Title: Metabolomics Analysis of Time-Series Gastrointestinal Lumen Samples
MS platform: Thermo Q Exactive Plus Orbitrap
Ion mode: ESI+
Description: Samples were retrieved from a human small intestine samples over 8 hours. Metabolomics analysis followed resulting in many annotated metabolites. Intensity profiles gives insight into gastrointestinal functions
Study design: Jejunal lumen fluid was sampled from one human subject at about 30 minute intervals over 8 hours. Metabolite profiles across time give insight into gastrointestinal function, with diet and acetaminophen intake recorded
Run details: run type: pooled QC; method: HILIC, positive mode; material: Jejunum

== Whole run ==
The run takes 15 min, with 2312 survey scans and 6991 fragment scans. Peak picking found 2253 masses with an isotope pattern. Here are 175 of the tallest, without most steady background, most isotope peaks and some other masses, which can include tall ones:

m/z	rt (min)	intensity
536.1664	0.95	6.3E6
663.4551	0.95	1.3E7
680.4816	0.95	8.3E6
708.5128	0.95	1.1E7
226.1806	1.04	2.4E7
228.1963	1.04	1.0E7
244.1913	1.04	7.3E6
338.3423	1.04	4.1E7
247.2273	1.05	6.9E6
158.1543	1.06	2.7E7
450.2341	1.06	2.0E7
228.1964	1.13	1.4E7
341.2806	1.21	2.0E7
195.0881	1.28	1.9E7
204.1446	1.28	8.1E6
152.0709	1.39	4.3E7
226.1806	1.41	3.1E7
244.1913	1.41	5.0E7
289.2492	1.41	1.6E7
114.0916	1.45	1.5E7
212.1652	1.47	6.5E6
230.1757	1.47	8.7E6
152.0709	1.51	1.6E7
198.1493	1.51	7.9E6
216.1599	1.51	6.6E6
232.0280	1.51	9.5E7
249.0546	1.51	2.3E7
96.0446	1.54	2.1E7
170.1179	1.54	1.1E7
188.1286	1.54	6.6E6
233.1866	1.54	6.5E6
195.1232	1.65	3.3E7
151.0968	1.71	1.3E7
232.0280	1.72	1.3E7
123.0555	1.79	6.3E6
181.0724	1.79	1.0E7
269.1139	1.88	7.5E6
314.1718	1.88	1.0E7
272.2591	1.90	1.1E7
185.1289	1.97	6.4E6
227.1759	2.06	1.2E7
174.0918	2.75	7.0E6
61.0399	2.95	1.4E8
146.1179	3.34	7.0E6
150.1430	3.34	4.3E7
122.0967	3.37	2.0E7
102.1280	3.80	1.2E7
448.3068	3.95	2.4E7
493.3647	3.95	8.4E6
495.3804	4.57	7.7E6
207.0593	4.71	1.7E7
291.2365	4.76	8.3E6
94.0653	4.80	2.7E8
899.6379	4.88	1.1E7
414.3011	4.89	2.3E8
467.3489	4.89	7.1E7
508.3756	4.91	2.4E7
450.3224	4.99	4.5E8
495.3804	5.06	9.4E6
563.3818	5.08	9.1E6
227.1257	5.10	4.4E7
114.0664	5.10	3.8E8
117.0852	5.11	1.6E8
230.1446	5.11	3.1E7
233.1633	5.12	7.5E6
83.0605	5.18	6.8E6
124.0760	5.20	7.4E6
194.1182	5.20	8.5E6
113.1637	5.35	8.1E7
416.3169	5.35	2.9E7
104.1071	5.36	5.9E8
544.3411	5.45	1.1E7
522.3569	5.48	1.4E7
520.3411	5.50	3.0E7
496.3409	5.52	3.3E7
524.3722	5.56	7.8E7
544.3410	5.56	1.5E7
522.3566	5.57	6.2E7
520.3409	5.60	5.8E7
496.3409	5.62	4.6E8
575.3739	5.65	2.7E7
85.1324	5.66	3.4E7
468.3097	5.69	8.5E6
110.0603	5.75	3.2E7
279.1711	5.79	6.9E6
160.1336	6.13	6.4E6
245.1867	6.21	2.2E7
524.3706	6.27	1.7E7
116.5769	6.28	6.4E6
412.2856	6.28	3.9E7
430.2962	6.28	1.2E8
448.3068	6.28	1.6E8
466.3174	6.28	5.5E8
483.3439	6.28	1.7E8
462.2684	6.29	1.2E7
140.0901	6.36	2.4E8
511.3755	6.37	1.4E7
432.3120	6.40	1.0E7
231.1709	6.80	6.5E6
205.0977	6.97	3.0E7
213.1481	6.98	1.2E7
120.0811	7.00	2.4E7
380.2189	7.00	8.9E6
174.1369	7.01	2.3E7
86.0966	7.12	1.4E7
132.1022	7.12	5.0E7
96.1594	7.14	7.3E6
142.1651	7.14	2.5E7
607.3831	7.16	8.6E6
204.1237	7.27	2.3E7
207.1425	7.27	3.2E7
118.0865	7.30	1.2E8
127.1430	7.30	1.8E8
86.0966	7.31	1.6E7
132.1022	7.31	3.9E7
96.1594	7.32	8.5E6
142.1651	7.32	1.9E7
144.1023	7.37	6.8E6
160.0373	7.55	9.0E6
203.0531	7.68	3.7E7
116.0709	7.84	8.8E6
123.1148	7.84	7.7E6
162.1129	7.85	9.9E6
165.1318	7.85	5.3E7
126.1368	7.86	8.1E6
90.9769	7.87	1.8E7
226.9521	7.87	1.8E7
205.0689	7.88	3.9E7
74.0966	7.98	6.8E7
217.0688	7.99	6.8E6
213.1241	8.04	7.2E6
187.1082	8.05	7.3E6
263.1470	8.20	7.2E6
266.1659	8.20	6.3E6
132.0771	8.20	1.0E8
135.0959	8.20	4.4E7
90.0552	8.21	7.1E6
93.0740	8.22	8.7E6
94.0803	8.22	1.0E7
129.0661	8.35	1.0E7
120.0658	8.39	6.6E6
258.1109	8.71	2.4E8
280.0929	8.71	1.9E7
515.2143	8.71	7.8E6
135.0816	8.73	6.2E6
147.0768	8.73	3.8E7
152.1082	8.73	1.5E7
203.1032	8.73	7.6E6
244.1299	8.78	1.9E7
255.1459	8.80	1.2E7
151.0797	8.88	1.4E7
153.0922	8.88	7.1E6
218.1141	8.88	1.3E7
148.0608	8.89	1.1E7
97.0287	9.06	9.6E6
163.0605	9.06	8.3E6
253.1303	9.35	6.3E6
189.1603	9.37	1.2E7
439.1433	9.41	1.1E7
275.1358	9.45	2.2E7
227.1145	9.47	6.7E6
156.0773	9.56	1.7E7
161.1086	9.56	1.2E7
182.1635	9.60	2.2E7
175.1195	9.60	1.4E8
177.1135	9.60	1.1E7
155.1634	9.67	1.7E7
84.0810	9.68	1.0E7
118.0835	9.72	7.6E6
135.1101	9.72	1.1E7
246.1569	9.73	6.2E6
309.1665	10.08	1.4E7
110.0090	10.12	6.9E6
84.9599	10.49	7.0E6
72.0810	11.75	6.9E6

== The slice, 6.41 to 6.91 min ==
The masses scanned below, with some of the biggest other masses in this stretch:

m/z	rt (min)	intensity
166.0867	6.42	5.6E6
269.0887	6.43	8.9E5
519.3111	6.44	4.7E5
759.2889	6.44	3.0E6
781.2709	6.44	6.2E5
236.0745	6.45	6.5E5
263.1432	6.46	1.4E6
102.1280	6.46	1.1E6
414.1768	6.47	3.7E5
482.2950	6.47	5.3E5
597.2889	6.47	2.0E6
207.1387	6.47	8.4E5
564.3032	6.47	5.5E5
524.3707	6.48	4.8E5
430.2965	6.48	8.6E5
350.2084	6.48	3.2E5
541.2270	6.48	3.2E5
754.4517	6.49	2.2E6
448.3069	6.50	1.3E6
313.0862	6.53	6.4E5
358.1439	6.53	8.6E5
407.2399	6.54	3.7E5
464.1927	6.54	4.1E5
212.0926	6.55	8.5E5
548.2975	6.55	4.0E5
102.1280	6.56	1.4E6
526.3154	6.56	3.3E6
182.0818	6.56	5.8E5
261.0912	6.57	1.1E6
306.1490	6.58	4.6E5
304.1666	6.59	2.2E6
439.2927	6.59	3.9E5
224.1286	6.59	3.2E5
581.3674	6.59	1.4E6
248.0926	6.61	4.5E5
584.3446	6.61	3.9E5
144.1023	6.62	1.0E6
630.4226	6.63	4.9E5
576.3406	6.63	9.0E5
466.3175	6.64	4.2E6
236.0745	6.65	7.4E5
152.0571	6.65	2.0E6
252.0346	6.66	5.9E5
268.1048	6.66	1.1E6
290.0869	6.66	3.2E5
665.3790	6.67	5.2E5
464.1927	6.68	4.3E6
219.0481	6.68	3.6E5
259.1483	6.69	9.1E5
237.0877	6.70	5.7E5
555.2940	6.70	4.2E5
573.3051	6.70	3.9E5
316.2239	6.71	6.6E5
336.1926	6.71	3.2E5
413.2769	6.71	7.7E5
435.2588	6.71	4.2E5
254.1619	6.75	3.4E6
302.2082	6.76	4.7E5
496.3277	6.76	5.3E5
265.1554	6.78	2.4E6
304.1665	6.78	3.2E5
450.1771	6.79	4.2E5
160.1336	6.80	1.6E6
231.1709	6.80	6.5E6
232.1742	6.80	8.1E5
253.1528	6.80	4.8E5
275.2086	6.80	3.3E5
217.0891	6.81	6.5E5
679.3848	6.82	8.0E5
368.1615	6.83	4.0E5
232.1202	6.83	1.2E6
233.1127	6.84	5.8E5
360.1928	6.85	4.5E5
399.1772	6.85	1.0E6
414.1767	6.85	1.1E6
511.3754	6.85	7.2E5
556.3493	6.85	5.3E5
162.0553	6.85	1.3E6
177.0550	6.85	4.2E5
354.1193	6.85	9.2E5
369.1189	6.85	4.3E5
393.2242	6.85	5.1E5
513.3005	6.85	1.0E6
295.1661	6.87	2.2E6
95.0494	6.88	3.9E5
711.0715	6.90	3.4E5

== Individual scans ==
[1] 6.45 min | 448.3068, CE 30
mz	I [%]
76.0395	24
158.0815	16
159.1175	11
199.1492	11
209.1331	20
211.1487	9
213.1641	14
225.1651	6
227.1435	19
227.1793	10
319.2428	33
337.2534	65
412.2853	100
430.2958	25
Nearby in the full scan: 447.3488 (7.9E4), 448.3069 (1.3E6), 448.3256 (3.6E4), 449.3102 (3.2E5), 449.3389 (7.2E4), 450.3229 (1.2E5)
Composition C26H42NO5+; not identified further. Confidence 1.00. Class: Steroids and steroid derivatives.
Assigned peaks: 76.0395: C2H6NO2+; 158.0815: C7H12NO3+; 159.1175: C12H15+; 199.1492: C15H19+; 209.1331: C16H17+; 211.1487: C16H19+; 213.1641: C16H21+; 225.1651: C17H21+; 227.1435: C16H19O+; 227.1793: C17H23+; 319.2428: C24H31+; 337.2534: C24H33O+; 412.2853: C26H38NO3+ (2 H2O lost); 430.2958: C26H40NO4+ (H2O lost)

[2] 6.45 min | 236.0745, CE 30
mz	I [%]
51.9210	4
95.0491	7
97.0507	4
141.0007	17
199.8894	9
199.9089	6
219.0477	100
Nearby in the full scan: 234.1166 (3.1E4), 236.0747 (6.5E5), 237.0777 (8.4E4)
[M+NH4]+ of C12H10O2S: Diphenylsulfone, O=S(=O)(c1ccccc1)c1ccccc1. Confidence 0.94. Class: Benzene and substituted derivatives.
Assigned peaks: 95.0491: C6H7O+; 141.0007: C6H5O2S+ (piece *S(=O)(=O)c1ccccc1); 219.0477: C12H11O2S+ (NH3 lost)
Structure candidates for C12H10O2S [M+NH4]+, most likely first: Diphenylsulfone, O=S(=O)(c1ccccc1)c1ccccc1 (0.94); something else (0.06)

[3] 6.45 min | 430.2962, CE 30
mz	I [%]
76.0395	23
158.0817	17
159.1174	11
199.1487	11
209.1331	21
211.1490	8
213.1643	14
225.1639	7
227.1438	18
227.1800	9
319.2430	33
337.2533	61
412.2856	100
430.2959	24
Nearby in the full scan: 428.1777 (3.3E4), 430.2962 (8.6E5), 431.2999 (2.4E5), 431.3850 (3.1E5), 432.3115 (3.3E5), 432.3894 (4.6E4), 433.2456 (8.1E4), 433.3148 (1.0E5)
Composition C26H40NO4+; not identified further. Confidence 1.00. Class: Steroids and steroid derivatives.
Assigned peaks: 76.0395: C2H6NO2+; 158.0817: C7H12NO3+; 159.1174: C12H15+; 199.1487: C15H19+; 209.1331: C16H17+; 211.1490: C16H19+; 213.1643: C16H21+; 225.1639: C17H21+; 227.1438: C16H19O+; 227.1800: C17H23+; 319.2430: C24H31+; 337.2533: C24H33O+ (C2H7NO3 lost); 412.2856: C26H38NO3+ (H2O lost); 430.2959: precursor

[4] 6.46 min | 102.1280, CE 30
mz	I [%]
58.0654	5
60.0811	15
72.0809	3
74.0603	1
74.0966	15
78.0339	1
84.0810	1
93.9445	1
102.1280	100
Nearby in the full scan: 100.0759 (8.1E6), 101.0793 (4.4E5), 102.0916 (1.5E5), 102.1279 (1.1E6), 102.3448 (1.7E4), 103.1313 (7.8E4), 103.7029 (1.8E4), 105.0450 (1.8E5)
Composition C6H16N+; not identified further. Confidence 1.00. Class: Organonitrogen compounds.
Assigned peaks: 58.0654: C3H8N+ (C3H8 lost); 60.0811: C3H10N+ (C3H6 lost); 72.0809: C4H10N+ (C2H6 lost); 74.0966: C4H12N+ (C2H4 lost); 102.1280: precursor

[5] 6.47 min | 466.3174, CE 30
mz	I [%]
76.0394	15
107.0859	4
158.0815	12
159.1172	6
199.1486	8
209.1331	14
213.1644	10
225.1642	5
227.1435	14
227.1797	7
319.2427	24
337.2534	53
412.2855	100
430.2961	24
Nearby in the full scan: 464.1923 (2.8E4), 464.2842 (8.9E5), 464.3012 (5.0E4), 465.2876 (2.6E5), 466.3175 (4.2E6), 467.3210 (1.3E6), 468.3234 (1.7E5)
Level 2: glycocholic acid | C26H43NO6 | [M+H]+ | CC(CCC(=O)NCC(=O)O)C1CCC2C3C(O)CC4CC(O)CCC4(C)C3CC(O)C12C. Class: Lipids and lipid-like molecules / Steroids and steroid derivatives.
Assigned peaks: 76.0394: C2H6NO2+; 107.0859: C8H11+; 158.0815: C7H12NO3+ (piece *C(C)CCC(=O)NCC(=O)O); 159.1172: C12H15+; 199.1486: C15H19+; 209.1331: C16H17+; 213.1644: C16H21+; 225.1642: C17H21+; 227.1435: C16H19O+; 227.1797: C17H23+; 319.2427: C24H31+; 337.2534: C24H33O+; 412.2855: C26H38NO3+ (3 H2O lost); 430.2961: C26H40NO4+ (2 H2O lost)

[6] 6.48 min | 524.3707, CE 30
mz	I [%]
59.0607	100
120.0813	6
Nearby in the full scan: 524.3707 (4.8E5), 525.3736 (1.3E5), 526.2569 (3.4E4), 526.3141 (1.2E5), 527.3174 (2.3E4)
Composition C28H50N3O6+; not identified further. This ion alone may not settle the call. Confidence 0.94.
Assigned peaks: 59.0607: C2H7N2+; 120.0813: C8H10N+

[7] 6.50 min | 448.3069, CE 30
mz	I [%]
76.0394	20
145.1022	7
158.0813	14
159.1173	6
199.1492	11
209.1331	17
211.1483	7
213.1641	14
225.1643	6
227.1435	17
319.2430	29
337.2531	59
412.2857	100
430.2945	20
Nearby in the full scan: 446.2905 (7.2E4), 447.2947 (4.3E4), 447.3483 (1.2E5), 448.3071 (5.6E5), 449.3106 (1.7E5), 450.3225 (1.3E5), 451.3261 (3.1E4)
Composition C26H42NO5+; not identified further. Confidence 1.00. Class: Steroids and steroid derivatives.
Assigned peaks: 76.0394: C2H6NO2+; 145.1022: C11H13+; 158.0813: C7H12NO3+; 159.1173: C12H15+; 199.1492: C15H19+; 209.1331: C16H17+; 211.1483: C16H19+; 213.1641: C16H21+; 225.1643: C17H21+; 227.1435: C16H19O+; 319.2430: C24H31+; 337.2531: C24H33O+; 412.2857: C26H38NO3+ (2 H2O lost)

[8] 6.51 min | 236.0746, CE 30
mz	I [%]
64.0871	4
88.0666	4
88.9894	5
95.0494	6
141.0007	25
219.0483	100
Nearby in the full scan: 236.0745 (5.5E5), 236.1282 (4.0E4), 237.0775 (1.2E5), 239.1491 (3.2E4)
[M+NH4]+ of C12H10O2S: Diphenylsulfone, O=S(=O)(c1ccccc1)c1ccccc1. Confidence 0.95. Class: Benzene and substituted derivatives.
Assigned peaks: 95.0494: C6H7O+; 141.0007: C6H5O2S+ (piece *S(=O)(=O)c1ccccc1); 219.0483: C12H11O2S+ (NH3 lost)
Structure candidates for C12H10O2S [M+NH4]+, most likely first: Diphenylsulfone, O=S(=O)(c1ccccc1)c1ccccc1 (0.95); something else (0.05)

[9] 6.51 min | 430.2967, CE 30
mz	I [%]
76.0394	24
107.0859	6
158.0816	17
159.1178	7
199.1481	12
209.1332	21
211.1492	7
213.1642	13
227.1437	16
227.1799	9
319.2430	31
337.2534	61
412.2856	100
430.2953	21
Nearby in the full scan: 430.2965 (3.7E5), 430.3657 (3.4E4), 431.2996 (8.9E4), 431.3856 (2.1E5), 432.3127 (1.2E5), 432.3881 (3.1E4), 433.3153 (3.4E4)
Composition C26H40NO4+; not identified further. Confidence 1.00. Class: Steroids and steroid derivatives.
Assigned peaks: 76.0394: C2H6NO2+; 107.0859: C8H11+; 158.0816: C7H12NO3+; 159.1178: C12H15+; 199.1481: C15H19+; 209.1332: C16H17+; 211.1492: C16H19+; 213.1642: C16H21+; 227.1437: C16H19O+; 227.1799: C17H23+; 319.2430: C24H31+; 337.2534: C24H33O+ (C2H7NO3 lost); 412.2856: C26H38NO3+ (H2O lost); 430.2953: precursor

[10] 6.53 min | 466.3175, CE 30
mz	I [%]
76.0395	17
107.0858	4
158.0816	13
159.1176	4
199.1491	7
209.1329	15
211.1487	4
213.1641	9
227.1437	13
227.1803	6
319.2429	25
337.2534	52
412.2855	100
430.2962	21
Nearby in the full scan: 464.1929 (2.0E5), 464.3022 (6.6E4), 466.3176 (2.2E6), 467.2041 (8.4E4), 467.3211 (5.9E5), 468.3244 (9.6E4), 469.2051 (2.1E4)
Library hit: glycocholic acid; C26H43NO6; [M+H]+; OC1CC2C(C(O)CC3CC(O)CCC32C)C2CCC(C(C)CCC(=O)NCC(=O)O)C12C. Class: Lipids and lipid-like molecules / Steroids and steroid derivatives.
Assigned peaks: 76.0395: C2H6NO2+; 107.0858: C8H11+; 158.0816: C7H12NO3+ (piece *C(C)CCC(=O)NCC(=O)O); 159.1176: C12H15+; 199.1491: C15H19+; 209.1329: C16H17+; 211.1487: C16H19+; 213.1641: C16H21+; 227.1437: C16H19O+; 227.1803: C17H23+; 319.2429: C24H31+; 337.2534: C24H33O+; 412.2855: C26H38NO3+ (3 H2O lost); 430.2962: C26H40NO4+ (2 H2O lost)

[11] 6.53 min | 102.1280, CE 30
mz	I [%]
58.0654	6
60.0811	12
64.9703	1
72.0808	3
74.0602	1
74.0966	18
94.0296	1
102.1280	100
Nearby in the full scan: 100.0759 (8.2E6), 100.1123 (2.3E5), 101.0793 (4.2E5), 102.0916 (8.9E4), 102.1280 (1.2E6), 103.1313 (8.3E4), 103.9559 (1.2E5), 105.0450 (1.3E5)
Composition C6H16N+; not identified further. Confidence 1.00. Class: Organonitrogen compounds.
Assigned peaks: 58.0654: C3H8N+ (C3H8 lost); 60.0811: C3H10N+ (C3H6 lost); 72.0808: C4H10N+ (C2H6 lost); 74.0966: C4H12N+ (C2H4 lost); 102.1280: precursor

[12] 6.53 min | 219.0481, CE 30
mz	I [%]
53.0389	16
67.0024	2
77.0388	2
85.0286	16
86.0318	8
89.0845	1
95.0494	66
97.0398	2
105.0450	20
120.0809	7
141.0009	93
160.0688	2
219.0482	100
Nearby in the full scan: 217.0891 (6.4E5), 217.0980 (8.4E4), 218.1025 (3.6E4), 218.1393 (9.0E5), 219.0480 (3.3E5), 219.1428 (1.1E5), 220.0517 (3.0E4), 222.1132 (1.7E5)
Ion C12H11O2S+, likely [M+H]+ of C12H10O2S; structure open. Confidence 0.99. Class: Benzene and substituted derivatives.
Assigned peaks: 53.0389: C4H5+; 85.0286: C4H5O2+; 95.0494: C6H7O+; 141.0009: C6H5O2S+ (C6H6 lost); 219.0482: precursor
Structure candidates for C12H10O2S [M+H]+, most likely first: Diphenylsulfone, O=S(=O)(c1ccccc1)c1ccccc1 (0.44); something else (0.56)

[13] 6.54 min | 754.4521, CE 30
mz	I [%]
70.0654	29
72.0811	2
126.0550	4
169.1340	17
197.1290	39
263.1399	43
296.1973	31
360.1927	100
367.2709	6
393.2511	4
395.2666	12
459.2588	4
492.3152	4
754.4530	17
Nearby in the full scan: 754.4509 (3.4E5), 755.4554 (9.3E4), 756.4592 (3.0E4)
Ion C39H60N7O8+, likely [M+H]+ of C39H59N7O8; structure open. Confidence 0.99. Class: Polypeptides.
Assigned peaks: 70.0654: C4H8N+; 169.1340: C9H17N2O+; 197.1290: C10H17N2O2+; 263.1399: C14H19N2O3+; 296.1973: C15H26N3O3+; 360.1927: C19H26N3O4+; 395.2666: C20H35N4O4+; 754.4530: precursor
Structure candidates for C39H59N7O8 [M+H]+, most likely first: CC(C)C(NC(=O)C1CCCN1)C(=O)NC(C(=O)NC(C(=O)N1CCCC1C(=O)N1CCCC1C(=O)NC(Cc1ccccc1)C(=O)O)C(C)C)C(C)C (in silico) (0.08); CC(C)C(N)C(=O)N1CCCC1C(=O)NC(C(=O)NC(C(=O)N1CCCC1C(=O)N1CCCC1C(=O)NC(Cc1ccccc1)C(=O)O)C(C)C)C(C)C (in silico) (0.04); something else (0.88)

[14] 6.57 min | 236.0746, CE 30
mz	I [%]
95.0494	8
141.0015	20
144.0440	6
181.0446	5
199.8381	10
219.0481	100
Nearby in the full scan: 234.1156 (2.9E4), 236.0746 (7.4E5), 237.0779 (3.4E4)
[M+NH4]+ of C12H10O2S: Diphenylsulfone, O=S(=O)(c1ccccc1)c1ccccc1. Confidence 0.95. Class: Benzene and substituted derivatives.
Assigned peaks: 95.0494: C6H7O+; 141.0015: C6H5O2S+ (piece *S(=O)(=O)c1ccccc1); 219.0481: C12H11O2S+ (NH3 lost)
Structure candidates for C12H10O2S [M+NH4]+, most likely first: Diphenylsulfone, O=S(=O)(c1ccccc1)c1ccccc1 (0.95); something else (0.05)

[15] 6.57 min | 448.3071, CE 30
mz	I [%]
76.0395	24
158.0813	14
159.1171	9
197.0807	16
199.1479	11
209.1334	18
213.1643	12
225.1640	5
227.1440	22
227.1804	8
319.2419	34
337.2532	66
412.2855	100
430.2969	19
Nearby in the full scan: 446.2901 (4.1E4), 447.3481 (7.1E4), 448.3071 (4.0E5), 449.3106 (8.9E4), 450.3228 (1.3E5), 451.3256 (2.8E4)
glycocholic acid, C26H43NO6, [M+H-H2O]+, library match (level 2). SMILES CC(CCC(=O)NCC(=O)O)C1CCC2C3C(O)CC4CC(O)CCC4(C)C3CC(O)C12C. Belongs to Lipids and lipid-like molecules / Steroids and steroid derivatives.
Assigned peaks: 76.0395: C2H6NO2+; 158.0813: C7H12NO3+ (piece *C(C)CCC(=O)NCC(=O)O); 159.1171: C12H15+; 199.1479: C15H19+; 209.1334: C16H17+; 213.1643: C16H21+; 225.1640: C17H21+; 227.1440: C16H19O+; 227.1804: C17H23+; 319.2419: C24H31+; 337.2532: C24H33O+; 412.2855: C26H38NO3+ (2 H2O lost); 430.2969: C26H40NO4+ (H2O lost)

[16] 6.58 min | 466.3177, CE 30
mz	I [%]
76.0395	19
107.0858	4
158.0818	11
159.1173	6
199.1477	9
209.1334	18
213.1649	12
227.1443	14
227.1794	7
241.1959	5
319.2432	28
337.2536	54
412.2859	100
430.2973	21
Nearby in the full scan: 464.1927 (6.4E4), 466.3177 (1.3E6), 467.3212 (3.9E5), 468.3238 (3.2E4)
glycocholic acid, C26H43NO6, [M+H]+, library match (level 2). SMILES CC(CCC(=O)NCC(=O)O)C1CCC2C3C(O)CC4CC(O)CCC4(C)C3CC(O)C12C. Compound class: Lipids and lipid-like molecules > Steroids and steroid derivatives.
Assigned peaks: 76.0395: C2H6NO2+; 107.0858: C8H11+; 158.0818: C7H12NO3+ (piece *C(C)CCC(=O)NCC(=O)O); 159.1173: C12H15+; 199.1477: C15H19+; 209.1334: C16H17+; 213.1649: C16H21+; 227.1443: C16H19O+; 227.1794: C17H23+; 241.1959: C18H25+; 319.2432: C24H31+; 337.2536: C24H33O+; 412.2859: C26H38NO3+ (3 H2O lost); 430.2973: C26H40NO4+ (2 H2O lost)

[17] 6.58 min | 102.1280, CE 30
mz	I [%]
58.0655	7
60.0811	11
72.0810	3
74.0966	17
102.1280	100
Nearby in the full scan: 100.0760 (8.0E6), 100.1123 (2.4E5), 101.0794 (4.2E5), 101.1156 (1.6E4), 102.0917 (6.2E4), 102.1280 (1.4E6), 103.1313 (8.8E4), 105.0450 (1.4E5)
Composition C6H16N+; not identified further. Confidence 1.00. Class: Organonitrogen compounds.
Assigned peaks: 58.0655: C3H8N+ (C3H8 lost); 60.0811: C3H10N+ (C3H6 lost); 72.0810: C4H10N+ (C2H6 lost); 74.0966: C4H12N+ (C2H4 lost); 102.1280: precursor

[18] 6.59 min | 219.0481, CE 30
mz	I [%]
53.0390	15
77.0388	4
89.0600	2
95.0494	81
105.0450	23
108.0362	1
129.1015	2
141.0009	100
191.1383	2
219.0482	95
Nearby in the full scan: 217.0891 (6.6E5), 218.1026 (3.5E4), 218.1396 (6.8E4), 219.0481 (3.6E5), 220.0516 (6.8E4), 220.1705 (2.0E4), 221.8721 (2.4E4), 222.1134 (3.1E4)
Ion C12H11O2S+, likely [M+H]+ of C12H10O2S; structure open. Confidence 1.00. Class: Benzene and substituted derivatives.
Assigned peaks: 53.0390: C4H5+; 95.0494: C6H7O+; 141.0009: C6H5O2S+ (C6H6 lost); 219.0482: precursor
Structure candidates for C12H10O2S [M+H]+, most likely first: Diphenylsulfone, O=S(=O)(c1ccccc1)c1ccccc1 (0.45); something else (0.55)

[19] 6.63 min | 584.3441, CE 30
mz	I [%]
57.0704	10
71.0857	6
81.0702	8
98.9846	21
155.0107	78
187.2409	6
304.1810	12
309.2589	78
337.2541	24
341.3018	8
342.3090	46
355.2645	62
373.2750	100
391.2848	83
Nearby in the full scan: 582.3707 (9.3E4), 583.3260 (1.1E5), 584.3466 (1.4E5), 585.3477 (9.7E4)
Ion C30H50NO10+, likely [M+NH4]+ of C30H46O10; structure open. Confidence 0.89. Class: Steroids and steroid derivatives.
Assigned peaks: 57.0704: C4H9+; 71.0857: C5H11+; 81.0702: C6H9+; 309.2589: C23H33+; 355.2645: C24H35O2+; 373.2750: C24H37O3+; 391.2848: C24H39O4+

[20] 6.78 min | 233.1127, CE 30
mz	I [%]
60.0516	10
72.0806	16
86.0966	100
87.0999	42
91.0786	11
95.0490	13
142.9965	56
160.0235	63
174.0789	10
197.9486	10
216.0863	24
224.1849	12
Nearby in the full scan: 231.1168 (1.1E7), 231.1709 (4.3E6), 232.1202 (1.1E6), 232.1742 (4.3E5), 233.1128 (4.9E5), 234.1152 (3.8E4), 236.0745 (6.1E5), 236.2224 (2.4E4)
Losses from the precursor: NH3 to 216.0863. By mass alone: 95.0490 C6H7O+, 86.0966 C5H12N+, 72.0806 C4H10N+. Commonly read as 86.0966 (leucine or isoleucine immonium), though other structures fit.

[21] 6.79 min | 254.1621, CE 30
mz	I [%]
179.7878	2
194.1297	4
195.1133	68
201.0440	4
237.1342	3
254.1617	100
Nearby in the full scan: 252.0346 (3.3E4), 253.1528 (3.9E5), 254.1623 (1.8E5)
Tentatively Verpacamide A, NC(N)=NCCCC1NC(=O)C2CCCN2C1=O or a related isomer (C11H19N5O2, [M+H]+). Confidence 0.59. Class: Carboxylic acids and derivatives.
Assigned peaks: 194.1297: C10H16N3O+ (CH4N2O lost); 195.1133: C10H15N2O2+ (CH5N3 lost); 254.1617: precursor

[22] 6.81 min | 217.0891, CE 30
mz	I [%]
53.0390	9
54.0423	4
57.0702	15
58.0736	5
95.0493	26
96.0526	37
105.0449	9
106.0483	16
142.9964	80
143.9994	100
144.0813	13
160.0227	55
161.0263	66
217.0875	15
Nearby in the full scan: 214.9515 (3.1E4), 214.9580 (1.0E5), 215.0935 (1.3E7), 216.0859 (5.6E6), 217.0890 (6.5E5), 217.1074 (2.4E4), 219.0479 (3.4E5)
Reads as magnesium adduct ion (MgC4H16N3O4Na+). Confidence 0.55.

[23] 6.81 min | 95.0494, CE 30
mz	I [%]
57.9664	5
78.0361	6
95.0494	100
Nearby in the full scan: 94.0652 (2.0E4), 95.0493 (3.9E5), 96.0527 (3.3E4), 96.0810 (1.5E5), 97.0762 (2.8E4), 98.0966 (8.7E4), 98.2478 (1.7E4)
Composition C6H7O+; not identified further. A better scan would help confirm this.

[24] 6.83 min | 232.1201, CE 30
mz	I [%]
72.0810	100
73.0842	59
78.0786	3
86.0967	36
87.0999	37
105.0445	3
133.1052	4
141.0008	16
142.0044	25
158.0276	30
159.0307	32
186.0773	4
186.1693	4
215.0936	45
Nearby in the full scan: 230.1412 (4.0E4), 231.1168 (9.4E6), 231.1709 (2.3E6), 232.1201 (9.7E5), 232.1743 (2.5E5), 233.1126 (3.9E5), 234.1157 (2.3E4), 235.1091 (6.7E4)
Losses from the precursor: NH3 to 215.0936. By mass alone: 86.0967 C5H12N+, 72.0810 C4H10N+. Commonly read as 86.0967 (leucine or isoleucine immonium), though other structures fit.

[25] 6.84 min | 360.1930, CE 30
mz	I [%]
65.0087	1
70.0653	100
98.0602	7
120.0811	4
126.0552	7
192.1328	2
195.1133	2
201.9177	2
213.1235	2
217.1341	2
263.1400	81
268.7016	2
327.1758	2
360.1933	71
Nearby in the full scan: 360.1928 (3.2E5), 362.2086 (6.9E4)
Likely Pro-Pro-Phe, O=C(O)C(Cc1ccccc1)NC(=O)C1CCCN1C(=O)C1CCCN1 or a close isomer (C19H25N3O4, [M+H]+). Confidence 0.71. Class: Polypeptides.
Assigned peaks: 70.0653: C4H8N+; 98.0602: C5H8NO+; 126.0552: C6H8NO2+; 263.1400: C14H19N2O3+ (C5H7NO lost); 360.1933: precursor

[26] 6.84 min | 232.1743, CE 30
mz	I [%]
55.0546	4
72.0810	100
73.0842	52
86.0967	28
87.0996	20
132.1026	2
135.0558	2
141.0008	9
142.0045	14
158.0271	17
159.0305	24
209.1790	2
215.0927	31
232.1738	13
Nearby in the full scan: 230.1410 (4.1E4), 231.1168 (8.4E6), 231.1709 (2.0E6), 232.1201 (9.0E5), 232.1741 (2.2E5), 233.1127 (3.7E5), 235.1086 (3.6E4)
By mass alone: 86.0967 C5H12N+, 72.0810 C4H10N+. Commonly read as 86.0967 (leucine or isoleucine immonium), though other structures fit. The spectrum may be mixed.

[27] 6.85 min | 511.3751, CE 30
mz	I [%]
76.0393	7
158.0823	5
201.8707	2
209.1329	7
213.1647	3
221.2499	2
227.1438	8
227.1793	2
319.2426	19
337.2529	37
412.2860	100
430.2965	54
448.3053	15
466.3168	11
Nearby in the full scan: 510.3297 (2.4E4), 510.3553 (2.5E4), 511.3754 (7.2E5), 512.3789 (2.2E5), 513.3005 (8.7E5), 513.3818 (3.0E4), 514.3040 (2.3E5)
Ion C28H51N2O6+, likely [M+NH4]+ of C28H47NO6; structure open. Confidence 0.84. Class: Steroids and steroid derivatives.
Assigned peaks: 76.0393: C2H6NO2+; 158.0823: C7H12NO3+; 209.1329: C16H17+; 227.1438: C16H19O+; 412.2860: C26H38NO3+; 430.2965: C26H40NO4+; 466.3168: C26H44NO6+ (C2H7N lost)

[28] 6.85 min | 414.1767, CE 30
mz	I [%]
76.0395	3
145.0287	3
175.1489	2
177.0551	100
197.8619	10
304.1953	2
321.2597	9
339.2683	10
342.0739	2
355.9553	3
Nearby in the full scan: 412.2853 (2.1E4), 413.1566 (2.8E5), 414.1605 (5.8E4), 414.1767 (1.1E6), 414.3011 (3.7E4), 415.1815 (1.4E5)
Ion formula probably C19H28NO9+. Confidence 0.79.
Assigned peaks: 177.0551: C10H9O3+

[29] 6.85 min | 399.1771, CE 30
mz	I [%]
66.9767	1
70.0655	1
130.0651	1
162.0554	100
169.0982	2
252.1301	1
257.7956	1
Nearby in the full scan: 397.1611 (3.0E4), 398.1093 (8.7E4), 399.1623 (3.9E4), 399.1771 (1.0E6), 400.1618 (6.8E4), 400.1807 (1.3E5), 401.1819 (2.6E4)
Formula candidates: C18H27N2O8+ 0.66.

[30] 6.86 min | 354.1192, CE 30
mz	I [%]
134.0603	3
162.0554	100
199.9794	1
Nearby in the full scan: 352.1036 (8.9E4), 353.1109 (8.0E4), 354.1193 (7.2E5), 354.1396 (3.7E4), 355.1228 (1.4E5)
Ion formula probably C16H20NO8+. Confidence 0.88.
Assigned peaks: 162.0554: C9H8NO2+
Structure candidates for C16H19NO8 [M+H]+, most likely first: Nc1ccc(C=CC(=O)OC2CC(O)(C(=O)O)CC(O)C2O)cc1O (0.21); Nc1cc(C=CC(=O)OC2CC(O)(C(=O)O)CC(O)C2O)ccc1O (0.08); Nc1cc(C=CC(=O)OC2C(O)CC(O)(C(=O)O)CC2O)ccc1O (0.06); Nc1ccc(C=CC(=O)OC2C(O)CC(O)(C(=O)O)CC2O)cc1O (0.04); something else (0.61)

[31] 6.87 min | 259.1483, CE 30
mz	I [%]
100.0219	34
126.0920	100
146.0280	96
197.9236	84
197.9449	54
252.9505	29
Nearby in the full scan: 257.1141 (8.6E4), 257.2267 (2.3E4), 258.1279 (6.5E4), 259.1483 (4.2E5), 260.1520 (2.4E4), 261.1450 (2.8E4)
Composition C12H23N2O2S+; not identified further. A better scan would help confirm this. Confidence 0.92.
Assigned peaks: 100.0219: C4H6NS+; 126.0920: C7H12NO+; 146.0280: C5H8NO2S+

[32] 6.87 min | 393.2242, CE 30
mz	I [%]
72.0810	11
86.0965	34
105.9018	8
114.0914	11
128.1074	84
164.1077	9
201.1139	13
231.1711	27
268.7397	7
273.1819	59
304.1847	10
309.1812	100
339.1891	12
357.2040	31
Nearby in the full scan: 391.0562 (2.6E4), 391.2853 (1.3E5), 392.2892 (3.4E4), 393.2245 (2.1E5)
Ion C17H33N2O8+, likely [M+H]+ of C17H32N2O8; structure open. Confidence 0.86.
Assigned peaks: 72.0810: C4H10N+; 86.0965: C5H12N+; 114.0914: C6H12NO+; 128.1074: C7H14NO+; 164.1077: C10H14NO+; 231.1711: C11H23N2O3+; 273.1819: C13H25N2O4+; 309.1812: C16H25N2O4+

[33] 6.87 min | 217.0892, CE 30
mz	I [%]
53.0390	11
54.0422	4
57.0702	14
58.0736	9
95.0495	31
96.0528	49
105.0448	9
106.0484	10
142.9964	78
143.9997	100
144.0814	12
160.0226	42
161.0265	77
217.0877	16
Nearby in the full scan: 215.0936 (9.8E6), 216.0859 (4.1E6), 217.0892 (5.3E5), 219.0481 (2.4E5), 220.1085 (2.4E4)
Reads as magnesium adduct ion (MgC4H16N3O4Na+). Confidence 0.55.

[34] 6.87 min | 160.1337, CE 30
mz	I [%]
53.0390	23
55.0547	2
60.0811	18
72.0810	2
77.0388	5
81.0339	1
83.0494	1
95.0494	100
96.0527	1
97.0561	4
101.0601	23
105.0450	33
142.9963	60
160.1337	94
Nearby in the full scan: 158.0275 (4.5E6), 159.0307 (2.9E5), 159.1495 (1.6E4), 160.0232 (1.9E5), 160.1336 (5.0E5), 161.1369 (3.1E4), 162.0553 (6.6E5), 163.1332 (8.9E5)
Composition C8H18NO2+; not identified further. Some main peaks are unassigned, so the spectrum may be mixed.

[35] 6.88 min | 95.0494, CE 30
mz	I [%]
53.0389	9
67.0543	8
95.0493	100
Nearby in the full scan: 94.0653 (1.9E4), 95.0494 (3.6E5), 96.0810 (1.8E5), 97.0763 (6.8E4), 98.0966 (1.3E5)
Ion C6H7O+, likely [M+H]+ of C6H6O; structure open. Confidence 0.86.
Assigned peaks: 53.0389: C4H5+ (C2H2O lost); 67.0543: C5H7+ (CO lost); 95.0493: precursor
Structure candidates for C6H6O [M+H]+, most likely first: Phenol, Oc1ccccc1 (0.41); bicyclo[2.2.0]hex-5-en-2-one, O=C1CC2C=CC12 (0.04); something else (0.55)

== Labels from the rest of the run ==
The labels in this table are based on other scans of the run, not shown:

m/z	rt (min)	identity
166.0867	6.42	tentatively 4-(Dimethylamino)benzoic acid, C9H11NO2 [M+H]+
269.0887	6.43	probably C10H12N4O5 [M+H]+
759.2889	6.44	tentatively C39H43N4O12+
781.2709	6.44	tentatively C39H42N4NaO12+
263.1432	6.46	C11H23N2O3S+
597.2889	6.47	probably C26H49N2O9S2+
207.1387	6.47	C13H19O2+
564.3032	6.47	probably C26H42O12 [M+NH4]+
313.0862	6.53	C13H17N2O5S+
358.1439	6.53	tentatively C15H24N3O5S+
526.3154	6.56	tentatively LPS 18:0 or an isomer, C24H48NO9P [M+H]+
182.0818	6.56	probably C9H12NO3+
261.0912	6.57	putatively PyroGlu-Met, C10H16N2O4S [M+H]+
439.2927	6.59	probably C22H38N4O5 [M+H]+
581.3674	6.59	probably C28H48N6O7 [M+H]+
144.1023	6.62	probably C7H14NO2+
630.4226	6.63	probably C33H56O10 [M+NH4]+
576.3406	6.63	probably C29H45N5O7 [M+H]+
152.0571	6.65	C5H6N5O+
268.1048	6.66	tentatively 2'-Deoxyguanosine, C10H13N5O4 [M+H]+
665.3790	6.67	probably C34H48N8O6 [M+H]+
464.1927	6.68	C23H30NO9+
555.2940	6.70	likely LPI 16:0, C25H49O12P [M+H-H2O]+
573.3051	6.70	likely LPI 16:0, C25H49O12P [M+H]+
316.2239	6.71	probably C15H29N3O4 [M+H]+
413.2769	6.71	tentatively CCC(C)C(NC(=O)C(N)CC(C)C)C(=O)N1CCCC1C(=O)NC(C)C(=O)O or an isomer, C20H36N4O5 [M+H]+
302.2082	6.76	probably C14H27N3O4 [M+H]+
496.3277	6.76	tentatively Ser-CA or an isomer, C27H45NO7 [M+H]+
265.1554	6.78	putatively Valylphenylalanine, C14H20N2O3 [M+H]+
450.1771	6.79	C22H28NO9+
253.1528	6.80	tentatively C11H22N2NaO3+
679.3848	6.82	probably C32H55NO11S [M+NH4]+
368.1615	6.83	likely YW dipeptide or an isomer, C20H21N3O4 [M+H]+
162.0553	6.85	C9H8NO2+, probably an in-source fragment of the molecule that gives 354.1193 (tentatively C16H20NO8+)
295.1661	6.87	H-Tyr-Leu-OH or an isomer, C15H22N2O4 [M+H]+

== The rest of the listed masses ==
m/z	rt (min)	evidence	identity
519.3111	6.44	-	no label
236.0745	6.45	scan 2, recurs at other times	Diphenylsulfone, C12H10O2S [M+NH4]+, usually a lab contaminant (perhaps background, or a peak's tail)
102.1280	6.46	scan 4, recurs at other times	C6H16N+ (perhaps background, or a peak's tail)
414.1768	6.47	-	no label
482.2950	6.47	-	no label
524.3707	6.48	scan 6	probably C28H50N3O6+
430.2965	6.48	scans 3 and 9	C26H40NO4+
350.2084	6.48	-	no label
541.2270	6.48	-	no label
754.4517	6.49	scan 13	probably C39H59N7O8 [M+H]+
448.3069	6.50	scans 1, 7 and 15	putatively glycocholic acid, C26H43NO6 [M+H-H2O]+
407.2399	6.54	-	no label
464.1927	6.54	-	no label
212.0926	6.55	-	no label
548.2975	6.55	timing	probably [M+Na]+ of the molecule that gives 526.3154 (tentatively LPS 18:0 or an isomer)
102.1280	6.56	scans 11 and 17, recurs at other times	C6H16N+ (perhaps background, or a peak's tail)
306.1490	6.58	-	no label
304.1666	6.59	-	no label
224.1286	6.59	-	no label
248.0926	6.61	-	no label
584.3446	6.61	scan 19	probably C30H46O10 [M+NH4]+
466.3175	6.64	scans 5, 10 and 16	putatively glycocholic acid, C26H43NO6 [M+H]+
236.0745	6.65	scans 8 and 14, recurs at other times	Diphenylsulfone, C12H10O2S [M+NH4]+, usually a lab contaminant (perhaps background, or a peak's tail)
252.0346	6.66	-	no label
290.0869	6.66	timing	probably [M+Na]+ of the molecule that gives 268.1048 (tentatively 2'-Deoxyguanosine)
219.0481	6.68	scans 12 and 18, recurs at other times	probably C12H10O2S [M+H]+ (perhaps background, or a peak's tail)
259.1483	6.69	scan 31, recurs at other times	probably C12H23N2O2S+ (perhaps background, or a peak's tail)
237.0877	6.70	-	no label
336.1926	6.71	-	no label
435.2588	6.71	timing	probably [M+Na]+ of the molecule that gives 413.2769 (C20H36N4O5)
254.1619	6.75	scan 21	tentatively Verpacamide A or an isomer, C11H19N5O2 [M+H]+
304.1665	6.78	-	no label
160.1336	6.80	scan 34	probably C8H18NO2+ (the spectrum may be mixed)
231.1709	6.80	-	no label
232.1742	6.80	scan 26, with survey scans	probably an isotope peak of 231.1709
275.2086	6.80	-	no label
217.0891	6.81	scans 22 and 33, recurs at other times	probably a magnesium adduct ion (perhaps background, or a peak's tail)
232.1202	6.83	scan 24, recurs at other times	no label (perhaps background, or a peak's tail)
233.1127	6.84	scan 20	no label
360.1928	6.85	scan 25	likely Pro-Pro-Phe or an isomer, C19H25N3O4 [M+H]+
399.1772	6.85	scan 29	no label
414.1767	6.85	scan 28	tentatively C19H28NO9+
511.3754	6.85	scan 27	probably C28H47NO6 [M+NH4]+
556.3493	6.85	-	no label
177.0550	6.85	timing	probably an in-source fragment of the molecule that gives 414.1767 (tentatively C19H28NO9+)
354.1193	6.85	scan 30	tentatively C16H20NO8+
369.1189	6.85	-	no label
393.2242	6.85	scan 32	probably C17H32N2O8 [M+H]+
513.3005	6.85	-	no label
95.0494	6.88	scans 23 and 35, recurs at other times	probably C6H6O [M+H]+ (perhaps background, or a peak's tail)
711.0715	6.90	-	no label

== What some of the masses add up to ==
- At 6.56 min, 2 masses probably come from one molecule, tentatively LPS 18:0 or an isomer (C24H48NO9P): 526.3154 [M+H]+ and 548.2975 [M+Na]+.
- At 6.66 min, 2 masses probably come from one molecule, tentatively 2'-Deoxyguanosine (C10H13N5O4): 268.1048 [M+H]+ and 290.0869 [M+Na]+.
- At 6.71 min, 2 masses probably come from one molecule, tentatively CCC(C)C(NC(=O)C(N)CC(C)C)C(=O)N1CCCC1C(=O)NC(C)C(=O)O or an isomer (C20H36N4O5): 413.2769 [M+H]+ and 435.2588 [M+Na]+.